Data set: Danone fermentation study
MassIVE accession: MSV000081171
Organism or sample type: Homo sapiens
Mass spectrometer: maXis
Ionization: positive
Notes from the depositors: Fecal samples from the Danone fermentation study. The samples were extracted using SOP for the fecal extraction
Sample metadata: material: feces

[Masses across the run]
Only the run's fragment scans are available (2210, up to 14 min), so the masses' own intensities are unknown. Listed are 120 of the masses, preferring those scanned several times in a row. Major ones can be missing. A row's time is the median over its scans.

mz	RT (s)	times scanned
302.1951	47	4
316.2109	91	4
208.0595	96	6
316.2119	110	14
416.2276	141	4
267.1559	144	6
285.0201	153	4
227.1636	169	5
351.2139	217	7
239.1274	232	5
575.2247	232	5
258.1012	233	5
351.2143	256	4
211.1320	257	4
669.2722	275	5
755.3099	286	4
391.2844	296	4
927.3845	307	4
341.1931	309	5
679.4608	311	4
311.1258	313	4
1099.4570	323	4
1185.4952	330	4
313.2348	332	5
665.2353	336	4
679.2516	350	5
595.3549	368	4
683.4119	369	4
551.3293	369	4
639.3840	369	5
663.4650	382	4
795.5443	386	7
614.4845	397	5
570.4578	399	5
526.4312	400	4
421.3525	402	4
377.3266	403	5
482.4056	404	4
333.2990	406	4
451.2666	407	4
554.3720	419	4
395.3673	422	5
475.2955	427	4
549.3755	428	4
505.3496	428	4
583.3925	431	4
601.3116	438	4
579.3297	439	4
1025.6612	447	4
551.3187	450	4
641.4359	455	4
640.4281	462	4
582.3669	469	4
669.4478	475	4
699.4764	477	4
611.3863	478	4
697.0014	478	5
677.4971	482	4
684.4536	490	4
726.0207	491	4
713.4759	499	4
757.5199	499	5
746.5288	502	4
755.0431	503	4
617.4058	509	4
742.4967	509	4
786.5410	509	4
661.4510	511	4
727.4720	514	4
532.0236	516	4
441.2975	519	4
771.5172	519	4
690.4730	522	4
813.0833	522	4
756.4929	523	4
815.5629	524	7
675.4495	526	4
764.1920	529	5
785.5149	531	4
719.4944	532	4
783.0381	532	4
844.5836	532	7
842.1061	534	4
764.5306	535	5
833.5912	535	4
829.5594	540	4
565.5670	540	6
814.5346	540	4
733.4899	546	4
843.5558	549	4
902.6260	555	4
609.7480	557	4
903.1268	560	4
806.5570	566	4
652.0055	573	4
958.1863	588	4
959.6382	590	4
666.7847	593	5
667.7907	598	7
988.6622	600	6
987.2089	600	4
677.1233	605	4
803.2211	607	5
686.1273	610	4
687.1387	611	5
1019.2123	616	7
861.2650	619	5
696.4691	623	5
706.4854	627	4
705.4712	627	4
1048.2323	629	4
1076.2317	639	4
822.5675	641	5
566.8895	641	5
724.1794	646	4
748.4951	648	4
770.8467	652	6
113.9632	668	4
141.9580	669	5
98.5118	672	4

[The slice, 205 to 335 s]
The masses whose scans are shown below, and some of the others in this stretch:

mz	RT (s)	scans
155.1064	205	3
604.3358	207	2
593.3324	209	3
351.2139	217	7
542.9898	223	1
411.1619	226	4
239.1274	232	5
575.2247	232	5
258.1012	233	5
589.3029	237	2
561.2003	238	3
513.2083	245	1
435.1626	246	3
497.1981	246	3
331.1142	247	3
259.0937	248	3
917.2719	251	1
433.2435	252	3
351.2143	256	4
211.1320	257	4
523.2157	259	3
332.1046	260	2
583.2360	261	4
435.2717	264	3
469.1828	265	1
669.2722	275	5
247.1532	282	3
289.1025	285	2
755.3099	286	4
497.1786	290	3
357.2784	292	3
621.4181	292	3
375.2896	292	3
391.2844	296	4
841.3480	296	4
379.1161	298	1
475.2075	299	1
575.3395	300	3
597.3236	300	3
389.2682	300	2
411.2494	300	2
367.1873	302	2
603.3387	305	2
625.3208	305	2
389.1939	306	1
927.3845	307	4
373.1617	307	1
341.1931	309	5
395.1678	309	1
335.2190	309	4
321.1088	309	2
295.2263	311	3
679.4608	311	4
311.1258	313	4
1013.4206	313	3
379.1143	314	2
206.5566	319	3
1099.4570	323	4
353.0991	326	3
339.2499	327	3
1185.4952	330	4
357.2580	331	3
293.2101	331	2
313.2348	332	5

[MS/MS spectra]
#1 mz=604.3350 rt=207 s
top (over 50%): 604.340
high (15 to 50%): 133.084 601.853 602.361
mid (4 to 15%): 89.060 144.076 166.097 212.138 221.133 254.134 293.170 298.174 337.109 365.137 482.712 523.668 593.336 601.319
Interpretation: Low-mass fragments fit 144.076 C5H10N3O2+, 89.060 C4H9O2+. Commonly read as 89.060 (polyethylene glycol unit), though other structures fit.

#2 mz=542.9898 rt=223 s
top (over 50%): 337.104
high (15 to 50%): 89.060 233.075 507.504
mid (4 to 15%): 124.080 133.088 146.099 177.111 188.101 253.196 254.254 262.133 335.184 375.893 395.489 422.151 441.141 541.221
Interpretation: Low-mass fragments fit 89.060 C4H9O2+. Commonly read as 89.060 (polyethylene glycol unit), though other structures fit.

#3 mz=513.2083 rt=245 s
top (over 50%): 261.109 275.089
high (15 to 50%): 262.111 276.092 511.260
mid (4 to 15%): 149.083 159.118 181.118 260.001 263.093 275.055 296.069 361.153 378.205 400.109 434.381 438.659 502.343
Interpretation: Best ion formula, uncertain: C26H34NaO9+.
Peak formulas, by exact mass: 275.089 C13H16NaO5+ | 275.055 C14H11O6+ | 261.109 C13H18NaO4+

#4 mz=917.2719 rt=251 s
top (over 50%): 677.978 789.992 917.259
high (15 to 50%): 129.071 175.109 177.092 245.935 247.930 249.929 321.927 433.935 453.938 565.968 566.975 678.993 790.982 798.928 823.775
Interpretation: No annotation.

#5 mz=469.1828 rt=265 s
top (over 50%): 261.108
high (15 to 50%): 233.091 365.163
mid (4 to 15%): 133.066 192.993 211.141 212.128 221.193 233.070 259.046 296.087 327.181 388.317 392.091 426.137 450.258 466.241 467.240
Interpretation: Best ion formula, uncertain: C24H30NaO8+. A better scan would help confirm this.

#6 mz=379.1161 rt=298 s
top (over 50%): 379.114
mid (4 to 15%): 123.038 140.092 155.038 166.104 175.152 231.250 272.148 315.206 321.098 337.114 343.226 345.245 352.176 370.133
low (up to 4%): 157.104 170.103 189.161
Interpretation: Best ion formula, uncertain: C20H20NaO6+. A better scan would help confirm this.

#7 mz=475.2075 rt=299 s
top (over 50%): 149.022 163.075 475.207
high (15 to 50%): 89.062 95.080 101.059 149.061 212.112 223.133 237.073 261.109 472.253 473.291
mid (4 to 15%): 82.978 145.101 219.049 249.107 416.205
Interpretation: Low-mass fragments fit 145.101 C11H13+.

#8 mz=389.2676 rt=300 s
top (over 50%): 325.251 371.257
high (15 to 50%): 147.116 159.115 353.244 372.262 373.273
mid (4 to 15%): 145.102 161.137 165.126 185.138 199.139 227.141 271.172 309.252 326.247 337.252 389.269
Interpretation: Ion C24H37O4+, likely [M+H]+ of C24H36O4; structure open.
Structure candidates for C24H36O4 [M+H]+, most likely first: 3,12-Diketocholanic acid, CC(CCC(=O)O)C1CCC2C3CCC4CC(=O)CCC4(C)C3CC(=O)C12C 24% | 3,11-Dioxo-5beta-cholan-24-oic Acid, CC(CCC(=O)O)C1CCC2C3CCC4CC(=O)CCC4(C)C3C(=O)CC12C 5% | 7,12-Dioxo-5beta-cholan-24-oic acid, CC(CCC(=O)O)C1CCC2C3C(=O)CC4CCCCC4(C)C3CC(=O)C12C 4% | other 67%
Peak formulas, by exact mass: 389.269 C24H37O4+ precursor | 371.257 C24H35O3+ | 325.251 C23H33O+ | 147.116 C11H15+ | 145.102 C11H13+

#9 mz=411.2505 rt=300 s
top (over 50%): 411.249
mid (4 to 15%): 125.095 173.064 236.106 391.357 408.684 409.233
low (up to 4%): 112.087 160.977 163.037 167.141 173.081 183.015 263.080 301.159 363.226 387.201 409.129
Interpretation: Appears at about the same time as scan 8, and together they fit one molecule, C24H36O4, as [M+H]+ there and [M+Na]+ here. The ion is then C24H36NaO4+.

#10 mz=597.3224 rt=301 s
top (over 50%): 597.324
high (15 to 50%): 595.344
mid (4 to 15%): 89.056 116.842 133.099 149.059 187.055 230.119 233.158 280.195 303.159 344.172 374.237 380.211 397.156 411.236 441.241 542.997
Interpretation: The ion is C29H50NaO11+. A better scan would help confirm this.

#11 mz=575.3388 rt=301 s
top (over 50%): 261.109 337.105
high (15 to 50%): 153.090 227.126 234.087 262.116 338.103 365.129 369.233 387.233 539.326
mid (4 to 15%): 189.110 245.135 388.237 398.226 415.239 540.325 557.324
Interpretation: Best ion formula, uncertain: C29H51O11+. A better scan would help confirm this. Much of the strong signal is not assigned to this ion.

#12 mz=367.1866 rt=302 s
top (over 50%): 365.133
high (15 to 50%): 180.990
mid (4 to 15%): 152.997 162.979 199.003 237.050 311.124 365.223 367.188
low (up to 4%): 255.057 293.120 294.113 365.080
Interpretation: Best ion formula, uncertain: C16H32O7P+. A better scan would help confirm this. Much of the strong signal is not assigned to this ion.

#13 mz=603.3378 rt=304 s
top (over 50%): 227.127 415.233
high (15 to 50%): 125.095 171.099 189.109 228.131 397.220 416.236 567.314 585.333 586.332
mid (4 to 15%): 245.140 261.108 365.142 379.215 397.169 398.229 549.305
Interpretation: Best ion formula, uncertain: C30H51O12+.
Peak formulas, by exact mass: 586.332 C30H50O11+• | 567.314 C30H47O10+ | 549.305 C30H45O9+ | 415.233 C21H35O8+ | 398.229 C21H34O7+• | 397.220 C21H33O7+ | 397.169 C16H29O11+ | 365.142 C15H25O10+ | 227.127 C12H19O4+ | 125.095 C8H13O+

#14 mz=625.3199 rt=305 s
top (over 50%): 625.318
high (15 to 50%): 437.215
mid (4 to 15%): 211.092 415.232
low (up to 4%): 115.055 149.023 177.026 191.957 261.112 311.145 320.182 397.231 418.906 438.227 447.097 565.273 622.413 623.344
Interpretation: Best ion formula, uncertain: C30H50NaO12+. A better scan would help confirm this.
Structure candidates for C30H50O12 [M+Na]+, most likely first: CC(CC(=O)O)OC1OC(COC(=O)C(C)(C)C)C(OC(=O)C(C)(C)C)C(OC(=O)C(C)(C)C)C1OC(=O)C(C)(C)C 12% | other 88%
Peak formulas, by exact mass: 625.318 C30H50NaO12+ precursor | 438.227 C23H34O8+• | 415.232 C21H35O8+ | 311.145 C14H24NaO6+ | 261.112 C15H17O4+ | 149.023 C8H5O3+ | 115.055 C9H7+

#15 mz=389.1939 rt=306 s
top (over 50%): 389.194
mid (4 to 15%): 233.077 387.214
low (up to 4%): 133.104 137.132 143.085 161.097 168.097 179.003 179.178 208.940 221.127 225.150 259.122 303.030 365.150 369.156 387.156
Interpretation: Best ion formula, uncertain: C20H30NaO6+.

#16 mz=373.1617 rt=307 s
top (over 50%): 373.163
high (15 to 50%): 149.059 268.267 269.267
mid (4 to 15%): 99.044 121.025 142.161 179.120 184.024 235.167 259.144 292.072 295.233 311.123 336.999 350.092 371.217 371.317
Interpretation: Best ion formula, uncertain: C19H26NaO6+.

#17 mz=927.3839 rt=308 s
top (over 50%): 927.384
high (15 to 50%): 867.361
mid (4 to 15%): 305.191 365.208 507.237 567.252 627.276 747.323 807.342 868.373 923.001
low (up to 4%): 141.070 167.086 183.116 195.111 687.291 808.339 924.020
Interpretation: Neutral losses: C2H4O2 to 867.361, C6H12O6 to 747.323. Low-mass fragments fit 141.070 C11H9+.

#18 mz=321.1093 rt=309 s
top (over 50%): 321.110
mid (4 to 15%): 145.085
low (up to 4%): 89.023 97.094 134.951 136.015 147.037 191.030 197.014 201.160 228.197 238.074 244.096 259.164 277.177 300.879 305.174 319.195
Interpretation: Best ion formula, uncertain: C18H18NaO4+. A better scan would help confirm this.

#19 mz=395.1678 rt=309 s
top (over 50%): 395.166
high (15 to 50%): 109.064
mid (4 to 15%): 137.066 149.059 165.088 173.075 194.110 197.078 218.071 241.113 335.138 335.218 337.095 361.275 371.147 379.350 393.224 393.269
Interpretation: Best ion formula, uncertain: C18H28NaO8+. A better scan would help confirm this.

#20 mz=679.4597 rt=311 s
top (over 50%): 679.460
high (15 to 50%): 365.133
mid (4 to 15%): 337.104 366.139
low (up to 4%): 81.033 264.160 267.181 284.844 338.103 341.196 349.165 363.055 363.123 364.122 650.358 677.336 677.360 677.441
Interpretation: Best ion formula, uncertain: C33H68NaO12+. This ion alone may not settle the call.

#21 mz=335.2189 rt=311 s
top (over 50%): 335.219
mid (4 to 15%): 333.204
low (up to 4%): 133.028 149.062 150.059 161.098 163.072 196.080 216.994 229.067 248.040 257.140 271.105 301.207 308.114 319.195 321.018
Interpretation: The ion is C18H32NaO4+.

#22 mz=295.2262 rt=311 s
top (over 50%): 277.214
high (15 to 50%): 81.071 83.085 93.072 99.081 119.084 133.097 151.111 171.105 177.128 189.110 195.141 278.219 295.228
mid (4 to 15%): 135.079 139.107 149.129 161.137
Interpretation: The ion is C18H31O3+.

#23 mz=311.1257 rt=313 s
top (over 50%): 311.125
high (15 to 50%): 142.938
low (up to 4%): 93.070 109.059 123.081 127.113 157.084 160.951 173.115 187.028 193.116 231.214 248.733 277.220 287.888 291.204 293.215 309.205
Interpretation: Low-mass fragments fit 123.081 C8H11O+, 93.070 C7H9+.

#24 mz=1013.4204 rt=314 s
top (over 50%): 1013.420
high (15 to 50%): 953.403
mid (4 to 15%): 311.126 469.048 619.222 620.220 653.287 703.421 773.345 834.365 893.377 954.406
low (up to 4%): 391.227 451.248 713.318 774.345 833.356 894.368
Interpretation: Best ion formula, uncertain: C46H70NaO23+. A better scan would help confirm this.
Peak formulas, by exact mass: 1013.420 C46H70NaO23+ precursor | 833.356 C40H58NaO17+ | 653.287 C25H49O19+ | 451.248 C28H35O5+ | 391.227 C26H31O3+

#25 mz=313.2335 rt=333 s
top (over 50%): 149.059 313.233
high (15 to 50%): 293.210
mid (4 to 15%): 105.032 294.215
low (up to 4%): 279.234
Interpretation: Best ion formula, uncertain: C16H34NaO4+. This ion alone may not settle the call.

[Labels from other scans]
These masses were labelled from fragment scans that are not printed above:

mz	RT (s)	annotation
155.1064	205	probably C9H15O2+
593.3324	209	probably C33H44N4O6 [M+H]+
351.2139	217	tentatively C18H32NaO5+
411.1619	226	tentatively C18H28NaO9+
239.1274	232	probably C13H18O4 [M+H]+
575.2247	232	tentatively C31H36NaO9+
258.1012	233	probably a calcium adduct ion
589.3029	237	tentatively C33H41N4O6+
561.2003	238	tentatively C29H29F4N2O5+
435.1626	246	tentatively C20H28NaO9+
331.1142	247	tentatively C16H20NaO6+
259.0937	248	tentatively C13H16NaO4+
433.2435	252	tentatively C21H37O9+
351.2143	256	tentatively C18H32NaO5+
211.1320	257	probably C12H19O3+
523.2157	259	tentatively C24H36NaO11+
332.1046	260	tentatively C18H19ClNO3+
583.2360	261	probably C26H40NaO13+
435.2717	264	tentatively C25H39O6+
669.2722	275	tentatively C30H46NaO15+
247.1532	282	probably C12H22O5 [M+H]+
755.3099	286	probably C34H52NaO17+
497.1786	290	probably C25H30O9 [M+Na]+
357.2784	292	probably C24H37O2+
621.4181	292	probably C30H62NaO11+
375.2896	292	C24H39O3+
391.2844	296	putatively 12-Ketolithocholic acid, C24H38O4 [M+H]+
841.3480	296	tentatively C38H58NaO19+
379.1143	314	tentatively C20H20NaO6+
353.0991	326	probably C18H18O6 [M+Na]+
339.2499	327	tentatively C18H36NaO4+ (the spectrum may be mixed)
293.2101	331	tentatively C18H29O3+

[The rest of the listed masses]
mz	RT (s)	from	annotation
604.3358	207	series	probably an ethoxylated polymer, one of a series with steps of C2H4O
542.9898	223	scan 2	unknown
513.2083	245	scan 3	tentatively C26H34NaO9+
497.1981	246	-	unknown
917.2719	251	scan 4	unknown
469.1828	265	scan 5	tentatively C24H30NaO8+
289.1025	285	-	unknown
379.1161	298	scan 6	tentatively C20H20NaO6+
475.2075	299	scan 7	unknown
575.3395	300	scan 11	tentatively C29H51O11+ (the spectrum may be mixed)
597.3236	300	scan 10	probably C29H50NaO11+
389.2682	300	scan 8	probably C24H36O4 [M+H]+
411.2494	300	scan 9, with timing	probably [M+Na]+ of the molecule that gives 389.2682 (C24H36O4)
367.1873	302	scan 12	tentatively C16H32O7P+ (the spectrum may be mixed)
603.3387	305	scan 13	tentatively C30H51O12+
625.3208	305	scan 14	tentatively C30H50NaO12+
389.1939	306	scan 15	tentatively C20H30NaO6+
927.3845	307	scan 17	unknown
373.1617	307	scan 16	tentatively C19H26NaO6+
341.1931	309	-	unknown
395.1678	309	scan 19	tentatively C18H28NaO8+
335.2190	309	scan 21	probably C18H32NaO4+
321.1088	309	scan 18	tentatively C18H18NaO4+
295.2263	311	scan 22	probably C18H31O3+
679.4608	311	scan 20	tentatively C33H68NaO12+
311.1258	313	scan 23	unknown
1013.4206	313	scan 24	tentatively C46H70NaO23+
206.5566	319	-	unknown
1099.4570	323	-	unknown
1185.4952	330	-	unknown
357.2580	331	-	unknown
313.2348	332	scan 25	tentatively C16H34NaO4+

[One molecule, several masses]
- At 300 s, 2 masses probably come from one molecule, C24H36O4: 389.2682 [M+H]+ and 411.2494 [M+Na]+.